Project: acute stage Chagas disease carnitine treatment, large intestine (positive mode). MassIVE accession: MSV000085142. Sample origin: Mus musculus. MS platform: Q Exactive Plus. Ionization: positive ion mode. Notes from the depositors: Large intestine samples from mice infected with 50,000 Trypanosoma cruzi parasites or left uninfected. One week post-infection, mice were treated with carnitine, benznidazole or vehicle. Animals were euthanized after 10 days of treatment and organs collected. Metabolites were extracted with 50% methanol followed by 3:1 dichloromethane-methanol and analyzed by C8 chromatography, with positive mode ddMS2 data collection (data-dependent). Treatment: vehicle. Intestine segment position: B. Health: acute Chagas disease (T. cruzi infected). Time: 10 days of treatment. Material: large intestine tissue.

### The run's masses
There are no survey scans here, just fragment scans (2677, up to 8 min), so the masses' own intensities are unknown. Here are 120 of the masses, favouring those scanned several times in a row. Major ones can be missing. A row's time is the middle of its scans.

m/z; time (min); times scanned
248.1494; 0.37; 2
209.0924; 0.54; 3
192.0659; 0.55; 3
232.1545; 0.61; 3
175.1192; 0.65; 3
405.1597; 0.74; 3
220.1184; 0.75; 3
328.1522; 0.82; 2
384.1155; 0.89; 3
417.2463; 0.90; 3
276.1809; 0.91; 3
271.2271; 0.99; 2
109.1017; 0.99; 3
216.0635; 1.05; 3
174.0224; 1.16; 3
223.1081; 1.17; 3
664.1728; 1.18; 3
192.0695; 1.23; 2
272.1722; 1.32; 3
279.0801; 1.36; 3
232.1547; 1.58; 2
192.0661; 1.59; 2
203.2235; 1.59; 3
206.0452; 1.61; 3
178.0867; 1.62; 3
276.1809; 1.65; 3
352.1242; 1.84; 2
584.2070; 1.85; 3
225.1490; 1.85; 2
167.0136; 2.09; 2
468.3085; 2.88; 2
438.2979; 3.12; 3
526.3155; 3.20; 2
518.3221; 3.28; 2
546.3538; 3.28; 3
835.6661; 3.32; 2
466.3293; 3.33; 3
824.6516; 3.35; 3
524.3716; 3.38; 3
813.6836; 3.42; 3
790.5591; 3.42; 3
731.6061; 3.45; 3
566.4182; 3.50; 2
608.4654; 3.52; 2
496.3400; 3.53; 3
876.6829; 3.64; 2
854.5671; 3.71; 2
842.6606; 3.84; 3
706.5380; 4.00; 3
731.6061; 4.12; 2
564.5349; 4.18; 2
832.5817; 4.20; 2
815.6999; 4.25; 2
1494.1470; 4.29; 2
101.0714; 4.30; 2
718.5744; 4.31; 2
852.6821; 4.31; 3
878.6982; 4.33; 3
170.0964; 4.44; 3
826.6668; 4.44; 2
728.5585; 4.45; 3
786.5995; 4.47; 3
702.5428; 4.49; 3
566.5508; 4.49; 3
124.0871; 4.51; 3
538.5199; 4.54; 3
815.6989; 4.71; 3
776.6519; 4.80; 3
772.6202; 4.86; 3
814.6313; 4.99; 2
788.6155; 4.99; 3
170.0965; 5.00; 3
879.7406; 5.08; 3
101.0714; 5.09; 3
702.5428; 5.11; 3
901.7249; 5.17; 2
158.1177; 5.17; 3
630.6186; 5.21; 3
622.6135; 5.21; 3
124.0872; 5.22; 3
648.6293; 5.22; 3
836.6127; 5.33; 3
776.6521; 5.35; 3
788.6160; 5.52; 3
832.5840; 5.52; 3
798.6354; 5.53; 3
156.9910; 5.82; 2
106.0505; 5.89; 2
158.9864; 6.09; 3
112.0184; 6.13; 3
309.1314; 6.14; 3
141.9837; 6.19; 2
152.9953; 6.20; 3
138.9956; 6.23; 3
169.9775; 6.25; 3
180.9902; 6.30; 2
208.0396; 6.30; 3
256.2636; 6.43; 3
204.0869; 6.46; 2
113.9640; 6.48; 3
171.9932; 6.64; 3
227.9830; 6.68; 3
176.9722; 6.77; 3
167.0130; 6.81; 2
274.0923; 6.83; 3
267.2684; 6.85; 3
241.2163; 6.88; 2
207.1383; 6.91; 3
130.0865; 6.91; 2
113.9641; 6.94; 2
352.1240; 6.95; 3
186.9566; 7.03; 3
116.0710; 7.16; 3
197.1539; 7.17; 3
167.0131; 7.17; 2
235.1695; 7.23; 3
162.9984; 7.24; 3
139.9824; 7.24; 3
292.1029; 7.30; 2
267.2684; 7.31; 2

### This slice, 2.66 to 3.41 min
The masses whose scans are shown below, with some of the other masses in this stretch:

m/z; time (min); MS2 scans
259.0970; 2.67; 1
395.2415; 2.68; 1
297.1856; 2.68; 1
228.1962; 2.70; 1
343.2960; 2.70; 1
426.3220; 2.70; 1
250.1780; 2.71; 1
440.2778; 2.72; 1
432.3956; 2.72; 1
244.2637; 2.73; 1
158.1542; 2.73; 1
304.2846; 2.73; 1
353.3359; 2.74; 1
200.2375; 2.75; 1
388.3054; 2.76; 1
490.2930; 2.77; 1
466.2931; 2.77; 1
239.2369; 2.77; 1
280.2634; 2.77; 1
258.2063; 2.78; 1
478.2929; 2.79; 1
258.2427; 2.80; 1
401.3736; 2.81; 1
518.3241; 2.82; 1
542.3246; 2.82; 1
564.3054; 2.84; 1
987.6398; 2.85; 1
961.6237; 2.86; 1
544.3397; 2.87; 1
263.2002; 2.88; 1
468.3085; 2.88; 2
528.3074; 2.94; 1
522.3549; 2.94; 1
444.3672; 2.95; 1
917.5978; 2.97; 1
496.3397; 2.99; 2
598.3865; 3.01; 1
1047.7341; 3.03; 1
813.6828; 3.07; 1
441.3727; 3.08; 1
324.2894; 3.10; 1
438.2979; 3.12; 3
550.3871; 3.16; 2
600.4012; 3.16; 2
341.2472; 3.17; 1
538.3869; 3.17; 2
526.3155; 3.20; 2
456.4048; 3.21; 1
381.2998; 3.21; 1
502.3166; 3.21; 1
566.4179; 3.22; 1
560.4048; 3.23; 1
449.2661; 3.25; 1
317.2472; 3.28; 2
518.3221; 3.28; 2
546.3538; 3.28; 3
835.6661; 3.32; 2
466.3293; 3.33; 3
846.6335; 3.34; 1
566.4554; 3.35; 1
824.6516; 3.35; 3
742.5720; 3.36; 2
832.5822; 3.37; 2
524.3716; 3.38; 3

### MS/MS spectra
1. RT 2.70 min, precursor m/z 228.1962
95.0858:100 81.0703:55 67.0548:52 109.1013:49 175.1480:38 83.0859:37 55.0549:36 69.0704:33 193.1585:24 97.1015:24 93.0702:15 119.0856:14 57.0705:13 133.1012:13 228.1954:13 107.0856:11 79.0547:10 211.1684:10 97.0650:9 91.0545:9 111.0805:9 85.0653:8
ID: Ion formula C13H26NO2+; adduct and structure open. Confidence 0.99.
Fragment ions:
- m/z 55.0549 C4H7+
- m/z 57.0705 C4H9+
- m/z 67.0548 C5H7+
- m/z 69.0704 C5H9+
- m/z 79.0547 C6H7+
- m/z 81.0703 C6H9+
- m/z 83.0859 C6H11+
- m/z 85.0653 C5H9O+
- m/z 91.0545 C7H7+
- m/z 93.0702 C7H9+
- m/z 95.0858 C7H11+
- m/z 97.0650 C6H9O+
- m/z 97.1015 C7H13+
- m/z 107.0856 C8H11+
- m/z 109.1013 C8H13+
- m/z 111.0805 C7H11O+
- m/z 119.0856 C9H11+
- m/z 133.1012 C10H13+
- m/z 175.1480 C13H19+ (2 H2O + NH3 lost)
- m/z 193.1585 C13H21O+ (H2O + NH3 lost)
- m/z 228.1954 C13H26NO2+ precursor

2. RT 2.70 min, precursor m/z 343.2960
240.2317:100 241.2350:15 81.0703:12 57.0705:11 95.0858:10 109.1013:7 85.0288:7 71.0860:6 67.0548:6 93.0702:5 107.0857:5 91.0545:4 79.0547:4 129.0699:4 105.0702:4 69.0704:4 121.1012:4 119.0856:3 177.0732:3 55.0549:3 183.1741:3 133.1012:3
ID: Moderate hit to Lauramidopropyl betaine, CCCCCCCCCCCC(=O)NCCC[N+](C)(C)CC(=O)[O-]; C19H38N2O3 as [M+H]+. The formula is firmer than the structure. The spectrum does not place double bonds or branches. (Organic acids and derivatives / Carboxylic acids and derivatives).
Fragment ions:
- m/z 57.0705 C4H9+
- m/z 67.0548 C5H7+
- m/z 71.0860 C5H11+
- m/z 81.0703 C6H9+
- m/z 95.0858 C7H11+
- m/z 109.1013 C8H13+
- m/z 183.1741 C12H23O+
- m/z 240.2317 C15H30NO+

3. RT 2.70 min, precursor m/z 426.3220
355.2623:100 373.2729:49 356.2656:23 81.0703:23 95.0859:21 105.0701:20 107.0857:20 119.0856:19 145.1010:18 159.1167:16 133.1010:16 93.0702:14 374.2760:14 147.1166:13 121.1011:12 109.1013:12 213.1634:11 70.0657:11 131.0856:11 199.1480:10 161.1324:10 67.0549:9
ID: Ion formula C24H44NO5+; adduct and structure open. Confidence 1.00. Class: Steroids and steroid derivatives.
Fragment ions:
- m/z 67.0549 C5H7+
- m/z 81.0703 C6H9+
- m/z 93.0702 C7H9+
- m/z 95.0859 C7H11+
- m/z 105.0701 C8H9+
- m/z 107.0857 C8H11+
- m/z 109.1013 C8H13+
- m/z 119.0856 C9H11+
- m/z 121.1011 C9H13+
- m/z 131.0856 C10H11+
- m/z 133.1010 C10H13+
- m/z 145.1010 C11H13+
- m/z 147.1166 C11H15+
- m/z 159.1167 C12H15+
- m/z 161.1324 C12H17+
- m/z 199.1480 C15H19+
- m/z 213.1634 C16H21+
- m/z 355.2623 C24H35O2+
- m/z 373.2729 C24H37O3+ (2 H2O + NH3 lost)

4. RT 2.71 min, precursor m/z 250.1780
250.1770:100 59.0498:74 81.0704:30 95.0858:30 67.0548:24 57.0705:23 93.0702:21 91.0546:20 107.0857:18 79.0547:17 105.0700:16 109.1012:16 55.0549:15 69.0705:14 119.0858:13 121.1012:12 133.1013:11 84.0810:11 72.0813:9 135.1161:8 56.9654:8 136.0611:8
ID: Ion formula C13H25NNaO2+; adduct and structure open. This ion alone may not settle the call. Confidence 0.97.
Fragment ions:
- m/z 55.0549 C4H7+
- m/z 57.0705 C4H9+
- m/z 59.0498 C3H7O+
- m/z 67.0548 C5H7+
- m/z 69.0705 C5H9+
- m/z 72.0813 C4H10N+
- m/z 79.0547 C6H7+
- m/z 81.0704 C6H9+
- m/z 84.0810 C5H10N+
- m/z 91.0546 C7H7+
- m/z 93.0702 C7H9+
- m/z 95.0858 C7H11+
- m/z 105.0700 C8H9+
- m/z 107.0857 C8H11+
- m/z 109.1012 C8H13+
- m/z 119.0858 C9H11+
- m/z 121.1012 C9H13+
- m/z 133.1013 C10H13+
- m/z 250.1770 C13H25NNaO2+ precursor

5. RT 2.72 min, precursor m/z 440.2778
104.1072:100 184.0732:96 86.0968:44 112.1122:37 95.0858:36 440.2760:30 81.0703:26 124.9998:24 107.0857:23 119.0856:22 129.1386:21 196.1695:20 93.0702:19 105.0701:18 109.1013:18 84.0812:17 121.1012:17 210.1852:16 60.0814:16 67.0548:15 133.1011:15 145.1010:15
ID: Fragments are those of a lysophosphatidylcholine. Mass fits LPC 12:0, C20H42NO7P, as [M+H]+. Branching and the place of the chain on the backbone are not determined.
Fragment ions:
- m/z 60.0814 C3H10N+
- m/z 67.0548 C5H7+
- m/z 81.0703 C6H9+
- m/z 84.0812 C5H10N+
- m/z 86.0968 C5H12N+
- m/z 93.0702 C7H9+
- m/z 95.0858 C7H11+
- m/z 104.1072 C5H14NO+
- m/z 105.0701 C8H9+
- m/z 107.0857 C8H11+
- m/z 109.1013 C8H13+
- m/z 112.1122 C7H14N+
- m/z 119.0856 C9H11+
- m/z 121.1012 C9H13+
- m/z 124.9998 C2H6O4P+
- m/z 133.1011 C10H13+
- m/z 145.1010 C11H13+
- m/z 184.0732 C5H15NO4P+
- m/z 196.1695 C12H22NO+
- m/z 210.1852 C13H24NO+
- m/z 440.2760 C20H43NO7P+ precursor

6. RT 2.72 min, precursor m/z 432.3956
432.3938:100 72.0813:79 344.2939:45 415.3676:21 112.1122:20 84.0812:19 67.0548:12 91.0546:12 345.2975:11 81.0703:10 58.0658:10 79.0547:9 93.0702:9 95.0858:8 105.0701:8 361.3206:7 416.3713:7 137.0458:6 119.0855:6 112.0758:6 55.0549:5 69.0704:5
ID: Likely formula C27H49N3O ([M+H]+, ion C27H50N3O+). Confidence 0.99. Class: Carboxylic acids and derivatives.
Fragment ions:
- m/z 55.0549 C4H7+
- m/z 58.0658 C3H8N+
- m/z 67.0548 C5H7+
- m/z 69.0704 C5H9+
- m/z 72.0813 C4H10N+
- m/z 79.0547 C6H7+
- m/z 81.0703 C6H9+
- m/z 84.0812 C5H10N+
- m/z 91.0546 C7H7+
- m/z 93.0702 C7H9+
- m/z 95.0858 C7H11+
- m/z 105.0701 C8H9+
- m/z 112.0758 C6H10NO+
- m/z 112.1122 C7H14N+
- m/z 119.0855 C9H11+
- m/z 344.2939 C23H38NO+ (C4H12N2 lost)
- m/z 361.3206 C23H41N2O+ (C4H9N lost)
- m/z 415.3676 C27H47N2O+ (NH3 lost)
- m/z 432.3938 C27H50N3O+ precursor

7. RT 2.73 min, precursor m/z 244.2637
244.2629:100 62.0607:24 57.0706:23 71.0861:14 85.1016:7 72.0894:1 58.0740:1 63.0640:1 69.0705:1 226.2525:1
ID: Likely formula C15H33NO ([M+H]+, ion C15H34NO+). Confidence 0.99.
Fragment ions:
- m/z 57.0706 C4H9+
- m/z 62.0607 C2H8NO+
- m/z 71.0861 C5H11+
- m/z 85.1016 C6H13+
- m/z 244.2629 C15H34NO+ precursor
Possible structures for C15H33NO [M+H]+ (probability):
- 2-(tridecan-2-ylamino)ethanol, CCCCCCCCCCCC(C)NCCO 0.16
- not listed 0.84

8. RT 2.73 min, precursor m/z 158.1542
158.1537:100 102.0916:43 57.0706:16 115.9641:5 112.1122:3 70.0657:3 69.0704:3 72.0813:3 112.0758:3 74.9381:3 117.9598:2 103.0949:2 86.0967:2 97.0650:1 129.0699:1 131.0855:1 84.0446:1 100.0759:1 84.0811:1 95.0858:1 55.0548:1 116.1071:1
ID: Likely formula C9H19NO ([M+H]+, ion C9H20NO+). Confidence 0.93.
Fragment ions:
- m/z 57.0706 C4H9+
- m/z 69.0704 C5H9+ (C4H11NO lost)
- m/z 70.0657 C4H8N+ (C5H12O lost)
- m/z 72.0813 C4H10N+ (C5H10O lost)
- m/z 102.0916 C5H12NO+ (C4H8 lost)
- m/z 112.1122 C7H14N+ (C2H6O lost)
- m/z 158.1537 C9H20NO+ precursor

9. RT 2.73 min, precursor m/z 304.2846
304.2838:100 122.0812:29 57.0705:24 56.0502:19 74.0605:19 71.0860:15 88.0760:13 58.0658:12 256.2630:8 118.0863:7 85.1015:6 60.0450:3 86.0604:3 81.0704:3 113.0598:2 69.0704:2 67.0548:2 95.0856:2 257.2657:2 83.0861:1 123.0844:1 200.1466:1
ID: Ion formula C17H38NO3+; adduct and structure open. Confidence 0.97. Class: Organonitrogen compounds.
Fragment ions:
- m/z 56.0502 C3H6N+
- m/z 57.0705 C4H9+
- m/z 58.0658 C3H8N+
- m/z 60.0450 C2H6NO+
- m/z 67.0548 C5H7+
- m/z 69.0704 C5H9+
- m/z 71.0860 C5H11+
- m/z 74.0605 C3H8NO+
- m/z 81.0704 C6H9+
- m/z 83.0861 C6H11+
- m/z 85.1015 C6H13+
- m/z 86.0604 C4H8NO+
- m/z 88.0760 C4H10NO+
- m/z 95.0856 C7H11+
- m/z 113.0598 C6H9O2+
- m/z 118.0863 C5H12NO2+
- m/z 122.0812 C4H12NO3+
- m/z 256.2630 C16H34NO+ (CH4O2 lost)
- m/z 304.2838 C17H38NO3+ precursor

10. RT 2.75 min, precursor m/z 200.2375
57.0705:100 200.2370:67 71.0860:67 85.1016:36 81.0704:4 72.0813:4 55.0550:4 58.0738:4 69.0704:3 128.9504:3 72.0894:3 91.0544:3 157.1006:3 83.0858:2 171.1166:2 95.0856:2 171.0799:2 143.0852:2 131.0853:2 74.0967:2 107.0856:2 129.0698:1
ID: Ion formula C13H30N+; adduct and structure open. Confidence 1.00. Class: Organonitrogen compounds.
Fragment ions:
- m/z 57.0705 C4H9+
- m/z 71.0860 C5H11+
- m/z 72.0813 C4H10N+
- m/z 85.1016 C6H13+
- m/z 200.2370 C13H30N+ precursor

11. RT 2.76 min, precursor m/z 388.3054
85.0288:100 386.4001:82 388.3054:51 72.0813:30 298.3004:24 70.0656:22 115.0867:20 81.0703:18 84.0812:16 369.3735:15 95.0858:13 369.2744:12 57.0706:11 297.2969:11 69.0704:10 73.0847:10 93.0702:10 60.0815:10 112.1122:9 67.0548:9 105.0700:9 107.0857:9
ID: [M+H]+ of CAR 14:0;O, C21H41NO5 (rule-based lipid annotation). Only the carbons, unsaturation and extra oxygens of the chain are known.
Fragment ions:
- m/z 57.0706 C4H9+
- m/z 60.0815 C3H10N+
- m/z 67.0548 C5H7+
- m/z 69.0704 C5H9+
- m/z 70.0656 C4H8N+
- m/z 72.0813 C4H10N+
- m/z 81.0703 C6H9+
- m/z 84.0812 C5H10N+
- m/z 85.0288 C4H5O2+
- m/z 93.0702 C7H9+
- m/z 95.0858 C7H11+
- m/z 105.0700 C8H9+
- m/z 107.0857 C8H11+
- m/z 112.1122 C7H14N+
- m/z 388.3054 C21H42NO5+ precursor

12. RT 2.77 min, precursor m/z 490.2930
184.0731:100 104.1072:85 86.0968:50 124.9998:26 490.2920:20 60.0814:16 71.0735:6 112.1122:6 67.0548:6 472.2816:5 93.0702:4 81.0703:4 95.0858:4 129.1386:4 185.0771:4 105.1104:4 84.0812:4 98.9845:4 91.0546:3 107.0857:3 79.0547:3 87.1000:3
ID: [M+H]+ of LPC 16:3, C24H44NO7P (rule-based lipid annotation). The chain is known only by its carbons and double bonds.
Fragment ions:
- m/z 60.0814 C3H10N+
- m/z 67.0548 C5H7+
- m/z 81.0703 C6H9+
- m/z 86.0968 C5H12N+
- m/z 93.0702 C7H9+
- m/z 95.0858 C7H11+
- m/z 104.1072 C5H14NO+
- m/z 112.1122 C7H14N+
- m/z 124.9998 C2H6O4P+
- m/z 184.0731 C5H15NO4P+
- m/z 472.2816 C24H43NO6P+ (H2O lost)
- m/z 490.2920 C24H45NO7P+ precursor

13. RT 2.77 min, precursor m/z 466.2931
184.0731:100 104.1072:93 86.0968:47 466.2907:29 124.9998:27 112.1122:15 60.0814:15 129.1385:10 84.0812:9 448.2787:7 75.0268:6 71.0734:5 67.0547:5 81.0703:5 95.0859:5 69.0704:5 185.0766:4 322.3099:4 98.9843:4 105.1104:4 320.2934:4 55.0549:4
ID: LPC 14:1, C22H44NO7P, [M+H]+; lysophosphatidylcholine by its class-specific fragments.
Fragment ions:
- m/z 55.0549 C4H7+
- m/z 60.0814 C3H10N+
- m/z 67.0547 C5H7+
- m/z 69.0704 C5H9+
- m/z 81.0703 C6H9+
- m/z 84.0812 C5H10N+
- m/z 86.0968 C5H12N+
- m/z 95.0859 C7H11+
- m/z 98.9843 H4O4P+
- m/z 104.1072 C5H14NO+
- m/z 112.1122 C7H14N+
- m/z 124.9998 C2H6O4P+
- m/z 184.0731 C5H15NO4P+
- m/z 322.3099 C21H40NO+
- m/z 466.2907 C22H45NO7P+ precursor

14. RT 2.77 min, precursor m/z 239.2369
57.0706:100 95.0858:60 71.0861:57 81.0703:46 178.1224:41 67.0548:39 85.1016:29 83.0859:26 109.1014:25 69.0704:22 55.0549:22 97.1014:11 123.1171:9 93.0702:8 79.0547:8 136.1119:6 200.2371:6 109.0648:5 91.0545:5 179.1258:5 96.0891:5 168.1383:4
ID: Ion formula C16H31O+; adduct and structure open. Confidence 1.00. Class: Fatty Acyls.
Fragment ions:
- m/z 55.0549 C4H7+
- m/z 57.0706 C4H9+
- m/z 67.0548 C5H7+
- m/z 69.0704 C5H9+
- m/z 71.0861 C5H11+
- m/z 79.0547 C6H7+
- m/z 81.0703 C6H9+
- m/z 83.0859 C6H11+
- m/z 85.1016 C6H13+
- m/z 93.0702 C7H9+
- m/z 95.0858 C7H11+
- m/z 97.1014 C7H13+
- m/z 109.1014 C8H13+
- m/z 123.1171 C9H15+

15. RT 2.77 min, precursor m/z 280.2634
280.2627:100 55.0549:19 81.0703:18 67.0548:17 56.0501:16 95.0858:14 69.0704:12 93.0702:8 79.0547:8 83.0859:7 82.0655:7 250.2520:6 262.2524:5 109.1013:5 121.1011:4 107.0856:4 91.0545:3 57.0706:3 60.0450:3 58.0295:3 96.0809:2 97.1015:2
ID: Ion formula C18H34NO+; adduct and structure open. Confidence 0.99.
Fragment ions:
- m/z 55.0549 C4H7+
- m/z 56.0501 C3H6N+
- m/z 57.0706 C4H9+
- m/z 58.0295 C2H4NO+
- m/z 60.0450 C2H6NO+
- m/z 67.0548 C5H7+
- m/z 69.0704 C5H9+
- m/z 79.0547 C6H7+
- m/z 81.0703 C6H9+
- m/z 82.0655 C5H8N+
- m/z 83.0859 C6H11+
- m/z 91.0545 C7H7+
- m/z 93.0702 C7H9+
- m/z 95.0858 C7H11+
- m/z 96.0809 C6H10N+
- m/z 97.1015 C7H13+
- m/z 107.0856 C8H11+
- m/z 109.1013 C8H13+
- m/z 121.1011 C9H13+
- m/z 262.2524 C18H32N+ (H2O lost)
- m/z 280.2627 C18H34NO+ precursor

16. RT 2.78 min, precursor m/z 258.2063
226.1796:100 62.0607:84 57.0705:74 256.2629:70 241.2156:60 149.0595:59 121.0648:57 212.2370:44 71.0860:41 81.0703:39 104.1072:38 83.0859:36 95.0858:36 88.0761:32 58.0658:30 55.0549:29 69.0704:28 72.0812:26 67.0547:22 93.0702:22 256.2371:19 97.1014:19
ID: Ion formula C14H28NO3+; adduct and structure open. Confidence 0.99.
Fragment ions:
- m/z 55.0549 C4H7+
- m/z 57.0705 C4H9+
- m/z 58.0658 C3H8N+
- m/z 62.0607 C2H8NO+
- m/z 67.0547 C5H7+
- m/z 69.0704 C5H9+
- m/z 71.0860 C5H11+
- m/z 72.0812 C4H10N+
- m/z 81.0703 C6H9+
- m/z 83.0859 C6H11+
- m/z 88.0761 C4H10NO+
- m/z 93.0702 C7H9+
- m/z 95.0858 C7H11+
- m/z 97.1014 C7H13+
- m/z 104.1072 C5H14NO+
- m/z 121.0648 C8H9O+
- m/z 226.1796 C13H24NO2+ (CH4O lost)
Possible structures for C14H27NO3 [M+H]+ (probability):
- N-Lauroylglycine, CCCCCCCCCCCC(=O)NCC(=O)O 0.08
- 14-amino-14-oxotetradecanoic acid, NC(=O)CCCCCCCCCCCCC(=O)O (in silico) 0.04
- not listed 0.88

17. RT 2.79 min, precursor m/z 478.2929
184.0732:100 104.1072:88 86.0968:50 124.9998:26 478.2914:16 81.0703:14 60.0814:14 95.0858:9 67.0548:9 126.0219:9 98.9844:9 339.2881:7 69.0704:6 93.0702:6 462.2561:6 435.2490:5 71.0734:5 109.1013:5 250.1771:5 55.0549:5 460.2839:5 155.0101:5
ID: Lipid: LPC 15:2 (C23H44NO7P, [M+H]+). The chain is known only by its carbons and double bonds.
Fragment ions:
- m/z 55.0549 C4H7+
- m/z 60.0814 C3H10N+
- m/z 67.0548 C5H7+
- m/z 69.0704 C5H9+
- m/z 81.0703 C6H9+
- m/z 86.0968 C5H12N+
- m/z 93.0702 C7H9+
- m/z 95.0858 C7H11+
- m/z 98.9844 H4O4P+
- m/z 104.1072 C5H14NO+
- m/z 109.1013 C8H13+
- m/z 124.9998 C2H6O4P+
- m/z 155.0101 C3H8O5P+
- m/z 184.0732 C5H15NO4P+
- m/z 460.2839 C23H43NO6P+ (H2O lost)
- m/z 478.2914 C23H45NO7P+ precursor

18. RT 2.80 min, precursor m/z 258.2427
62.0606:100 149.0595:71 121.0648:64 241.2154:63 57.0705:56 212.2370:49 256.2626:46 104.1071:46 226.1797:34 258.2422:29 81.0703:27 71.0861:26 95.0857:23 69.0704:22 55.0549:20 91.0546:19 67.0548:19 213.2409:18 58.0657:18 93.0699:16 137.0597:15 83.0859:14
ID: [M+H]+ of NAE 13:0, C15H31NO2 (rule-based lipid annotation).
Fragment ions:
- m/z 55.0549 C4H7+
- m/z 57.0705 C4H9+
- m/z 58.0657 C3H8N+
- m/z 62.0606 C2H8NO+
- m/z 67.0548 C5H7+
- m/z 69.0704 C5H9+
- m/z 71.0861 C5H11+
- m/z 81.0703 C6H9+
- m/z 83.0859 C6H11+
- m/z 91.0546 C7H7+
- m/z 93.0699 C7H9+
- m/z 95.0857 C7H11+
- m/z 212.2370 C14H30N+ (CH2O2 lost)
- m/z 241.2154 C15H29O2+ (NH3 lost)
- m/z 258.2422 C15H32NO2+ precursor

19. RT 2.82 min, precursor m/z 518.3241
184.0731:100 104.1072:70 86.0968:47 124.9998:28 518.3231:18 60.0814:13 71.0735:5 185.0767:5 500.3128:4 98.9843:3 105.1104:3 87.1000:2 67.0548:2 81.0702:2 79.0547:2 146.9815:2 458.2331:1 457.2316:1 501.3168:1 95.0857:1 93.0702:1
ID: Ion formula C24H50NNaO7P+; adduct and structure open. Confidence 0.93. Class: Glycerophospholipids. This ion alone may not settle the call.
Fragment ions:
- m/z 60.0814 C3H10N+
- m/z 86.0968 C5H12N+
- m/z 104.1072 C5H14NO+
- m/z 518.3231 C24H50NNaO7P+ precursor

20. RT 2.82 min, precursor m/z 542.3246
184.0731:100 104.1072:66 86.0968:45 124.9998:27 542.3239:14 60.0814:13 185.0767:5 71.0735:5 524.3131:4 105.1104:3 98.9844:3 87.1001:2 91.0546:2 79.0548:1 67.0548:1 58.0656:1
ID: Ion formula C26H50NNaO7P+; adduct and structure open. This ion alone may not settle the call. Confidence 0.90.
Fragment ions:
- m/z 60.0814 C3H10N+
- m/z 86.0968 C5H12N+
- m/z 104.1072 C5H14NO+
- m/z 542.3239 C26H50NNaO7P+ precursor

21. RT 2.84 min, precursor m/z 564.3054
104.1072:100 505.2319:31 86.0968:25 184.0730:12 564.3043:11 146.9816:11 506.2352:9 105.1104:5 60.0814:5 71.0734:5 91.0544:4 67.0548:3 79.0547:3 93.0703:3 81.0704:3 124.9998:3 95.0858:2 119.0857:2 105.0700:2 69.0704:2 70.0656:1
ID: Tentatively the lipid LPC 20:5 (C28H48NO7P, [M+Na]+). Confidence 0.50.
Fragment ions:
- m/z 60.0814 C3H10N+
- m/z 86.0968 C5H12N+
- m/z 104.1072 C5H14NO+
- m/z 146.9816 C2H5NaO4P+
- m/z 505.2319 C25H39NaO7P+ (C3H9N lost)
- m/z 564.3043 C28H48NNaO7P+ precursor

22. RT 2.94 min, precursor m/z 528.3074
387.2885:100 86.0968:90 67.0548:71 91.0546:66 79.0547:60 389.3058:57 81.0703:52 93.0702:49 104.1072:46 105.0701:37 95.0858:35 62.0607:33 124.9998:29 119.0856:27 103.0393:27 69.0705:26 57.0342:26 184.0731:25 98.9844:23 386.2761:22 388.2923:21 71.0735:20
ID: Ion formula C27H47NO7P+; adduct and structure open. Confidence 0.99. Class: Glycerophospholipids.
Fragment ions:
- m/z 57.0342 C3H5O+
- m/z 62.0607 C2H8NO+
- m/z 67.0548 C5H7+
- m/z 69.0705 C5H9+
- m/z 79.0547 C6H7+
- m/z 81.0703 C6H9+
- m/z 86.0968 C5H12N+
- m/z 91.0546 C7H7+
- m/z 93.0702 C7H9+
- m/z 95.0858 C7H11+
- m/z 98.9844 H4O4P+
- m/z 103.0393 C4H7O3+
- m/z 104.1072 C5H14NO+
- m/z 105.0701 C8H9+
- m/z 119.0856 C9H11+
- m/z 124.9998 C2H6O4P+
- m/z 184.0731 C5H15NO4P+
- m/z 387.2885 C25H39O3+
- m/z 389.3058 C25H41O3+

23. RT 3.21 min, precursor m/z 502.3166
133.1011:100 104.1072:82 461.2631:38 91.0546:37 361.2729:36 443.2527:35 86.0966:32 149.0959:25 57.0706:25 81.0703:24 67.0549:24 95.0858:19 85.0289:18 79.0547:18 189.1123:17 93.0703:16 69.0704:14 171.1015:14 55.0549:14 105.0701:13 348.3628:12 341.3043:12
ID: Ion formula C29H44NO6+; adduct and structure open. Confidence 0.95.
Fragment ions:
- m/z 55.0549 C4H7+
- m/z 57.0706 C4H9+
- m/z 67.0549 C5H7+
- m/z 69.0704 C5H9+
- m/z 79.0547 C6H7+
- m/z 81.0703 C6H9+
- m/z 85.0289 C4H5O2+
- m/z 91.0546 C7H7+
- m/z 93.0703 C7H9+
- m/z 95.0858 C7H11+
- m/z 105.0701 C8H9+
- m/z 133.1011 C10H13+
- m/z 149.0959 C10H13O+
- m/z 171.1015 C9H15O3+
- m/z 189.1123 C9H17O4+
- m/z 361.2729 C23H37O3+

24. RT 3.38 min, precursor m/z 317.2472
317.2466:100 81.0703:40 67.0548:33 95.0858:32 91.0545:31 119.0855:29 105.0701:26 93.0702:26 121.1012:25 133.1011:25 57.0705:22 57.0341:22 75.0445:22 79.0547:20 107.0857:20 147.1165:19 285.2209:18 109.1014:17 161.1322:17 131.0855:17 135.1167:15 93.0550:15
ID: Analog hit: FA 20:4;O | [M+H-H2O]+ | delta +14.0157 | +CH2. That gives C21H33O2+. Suggests one more CH2 (methylated form or homolog). The scaffold is a hypothesis.
Fragment ions:
- m/z 57.0705 C4H9+
- m/z 67.0548 C5H7+
- m/z 79.0547 C6H7+
- m/z 81.0703 C6H9+
- m/z 91.0545 C7H7+
- m/z 93.0702 C7H9+
- m/z 95.0858 C7H11+
- m/z 105.0701 C8H9+
- m/z 107.0857 C8H11+
- m/z 109.1014 C8H13+
- m/z 119.0855 C9H11+
- m/z 121.1012 C9H13+
- m/z 131.0855 C10H11+
- m/z 133.1011 C10H13+
- m/z 135.1167 C10H15+
- m/z 147.1165 C11H15+
- m/z 161.1322 C12H17+
- m/z 285.2209 C20H29O+ (CH4O lost)
- m/z 317.2466 C21H33O2+ precursor

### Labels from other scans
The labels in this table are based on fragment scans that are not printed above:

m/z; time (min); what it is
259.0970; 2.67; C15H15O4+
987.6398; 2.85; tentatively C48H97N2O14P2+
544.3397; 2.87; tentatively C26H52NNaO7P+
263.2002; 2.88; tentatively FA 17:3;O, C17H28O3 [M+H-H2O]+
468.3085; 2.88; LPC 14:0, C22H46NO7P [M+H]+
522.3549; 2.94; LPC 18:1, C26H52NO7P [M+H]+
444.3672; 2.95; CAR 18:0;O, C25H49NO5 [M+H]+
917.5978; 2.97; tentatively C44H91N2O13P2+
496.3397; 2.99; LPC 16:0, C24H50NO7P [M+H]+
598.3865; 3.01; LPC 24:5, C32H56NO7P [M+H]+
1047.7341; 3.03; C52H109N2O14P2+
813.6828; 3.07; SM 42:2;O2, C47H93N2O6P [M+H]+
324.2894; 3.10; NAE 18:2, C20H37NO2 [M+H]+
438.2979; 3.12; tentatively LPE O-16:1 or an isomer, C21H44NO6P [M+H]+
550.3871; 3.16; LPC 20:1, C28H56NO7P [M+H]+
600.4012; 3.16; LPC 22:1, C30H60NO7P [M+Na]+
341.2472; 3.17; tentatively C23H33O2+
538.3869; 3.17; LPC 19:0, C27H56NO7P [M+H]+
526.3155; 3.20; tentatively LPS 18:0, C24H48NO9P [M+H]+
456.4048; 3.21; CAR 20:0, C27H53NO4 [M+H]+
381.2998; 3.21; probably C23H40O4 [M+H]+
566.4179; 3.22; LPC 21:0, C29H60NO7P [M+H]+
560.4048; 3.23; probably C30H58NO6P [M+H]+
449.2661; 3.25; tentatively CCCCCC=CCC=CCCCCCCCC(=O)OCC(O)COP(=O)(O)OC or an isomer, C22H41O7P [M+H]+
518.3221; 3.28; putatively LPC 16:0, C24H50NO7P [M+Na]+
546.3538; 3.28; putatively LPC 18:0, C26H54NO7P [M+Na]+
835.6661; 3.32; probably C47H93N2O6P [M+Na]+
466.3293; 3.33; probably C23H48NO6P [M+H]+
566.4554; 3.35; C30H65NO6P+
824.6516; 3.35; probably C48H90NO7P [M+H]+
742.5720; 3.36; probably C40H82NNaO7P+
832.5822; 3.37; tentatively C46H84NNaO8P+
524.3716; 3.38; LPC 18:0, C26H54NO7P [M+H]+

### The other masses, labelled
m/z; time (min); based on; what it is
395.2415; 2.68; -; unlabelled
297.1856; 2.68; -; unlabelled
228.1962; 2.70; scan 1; C13H26NO2+
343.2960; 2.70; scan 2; tentatively Lauramidopropyl betaine or an isomer, C19H38N2O3 [M+H]+, usually a lab contaminant
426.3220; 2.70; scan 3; C24H44NO5+
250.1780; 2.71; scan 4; probably C13H25NNaO2+
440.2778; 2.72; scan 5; LPC 12:0, C20H42NO7P [M+H]+
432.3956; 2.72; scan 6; probably C27H49N3O [M+H]+
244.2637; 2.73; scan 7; probably C15H33NO [M+H]+
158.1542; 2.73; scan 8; probably C9H19NO [M+H]+
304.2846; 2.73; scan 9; C17H38NO3+
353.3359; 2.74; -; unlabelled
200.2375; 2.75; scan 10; C13H30N+
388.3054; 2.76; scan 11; CAR 14:0;O, C21H41NO5 [M+H]+
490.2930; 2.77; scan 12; LPC 16:3, C24H44NO7P [M+H]+
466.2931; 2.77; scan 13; LPC 14:1, C22H44NO7P [M+H]+
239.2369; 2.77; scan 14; C16H31O+
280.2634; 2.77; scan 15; C18H34NO+
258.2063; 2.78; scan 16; C14H28NO3+
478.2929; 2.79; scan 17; LPC 15:2, C23H44NO7P [M+H]+
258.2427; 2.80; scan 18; NAE 13:0, C15H31NO2 [M+H]+
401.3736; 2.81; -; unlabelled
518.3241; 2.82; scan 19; probably C24H50NNaO7P+
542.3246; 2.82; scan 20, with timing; probably C26H50NNaO7P+, though it may just be [M+H]+ of the molecule that gives 564.3054 (tentatively LPC 20:5)
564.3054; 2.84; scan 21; tentatively LPC 20:5, C28H48NO7P [M+Na]+
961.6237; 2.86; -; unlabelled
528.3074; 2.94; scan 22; C27H47NO7P+
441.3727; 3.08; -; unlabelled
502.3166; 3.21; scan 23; C29H44NO6+
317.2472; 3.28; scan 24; C21H33O2+
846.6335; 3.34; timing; probably [M+Na]+ of the molecule that gives 824.6516 (C48H90NO7P)

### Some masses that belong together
- At 3.35 min, 2 masses probably come from one molecule, C48H90NO7P: 824.6516 [M+H]+ and 846.6335 [M+Na]+.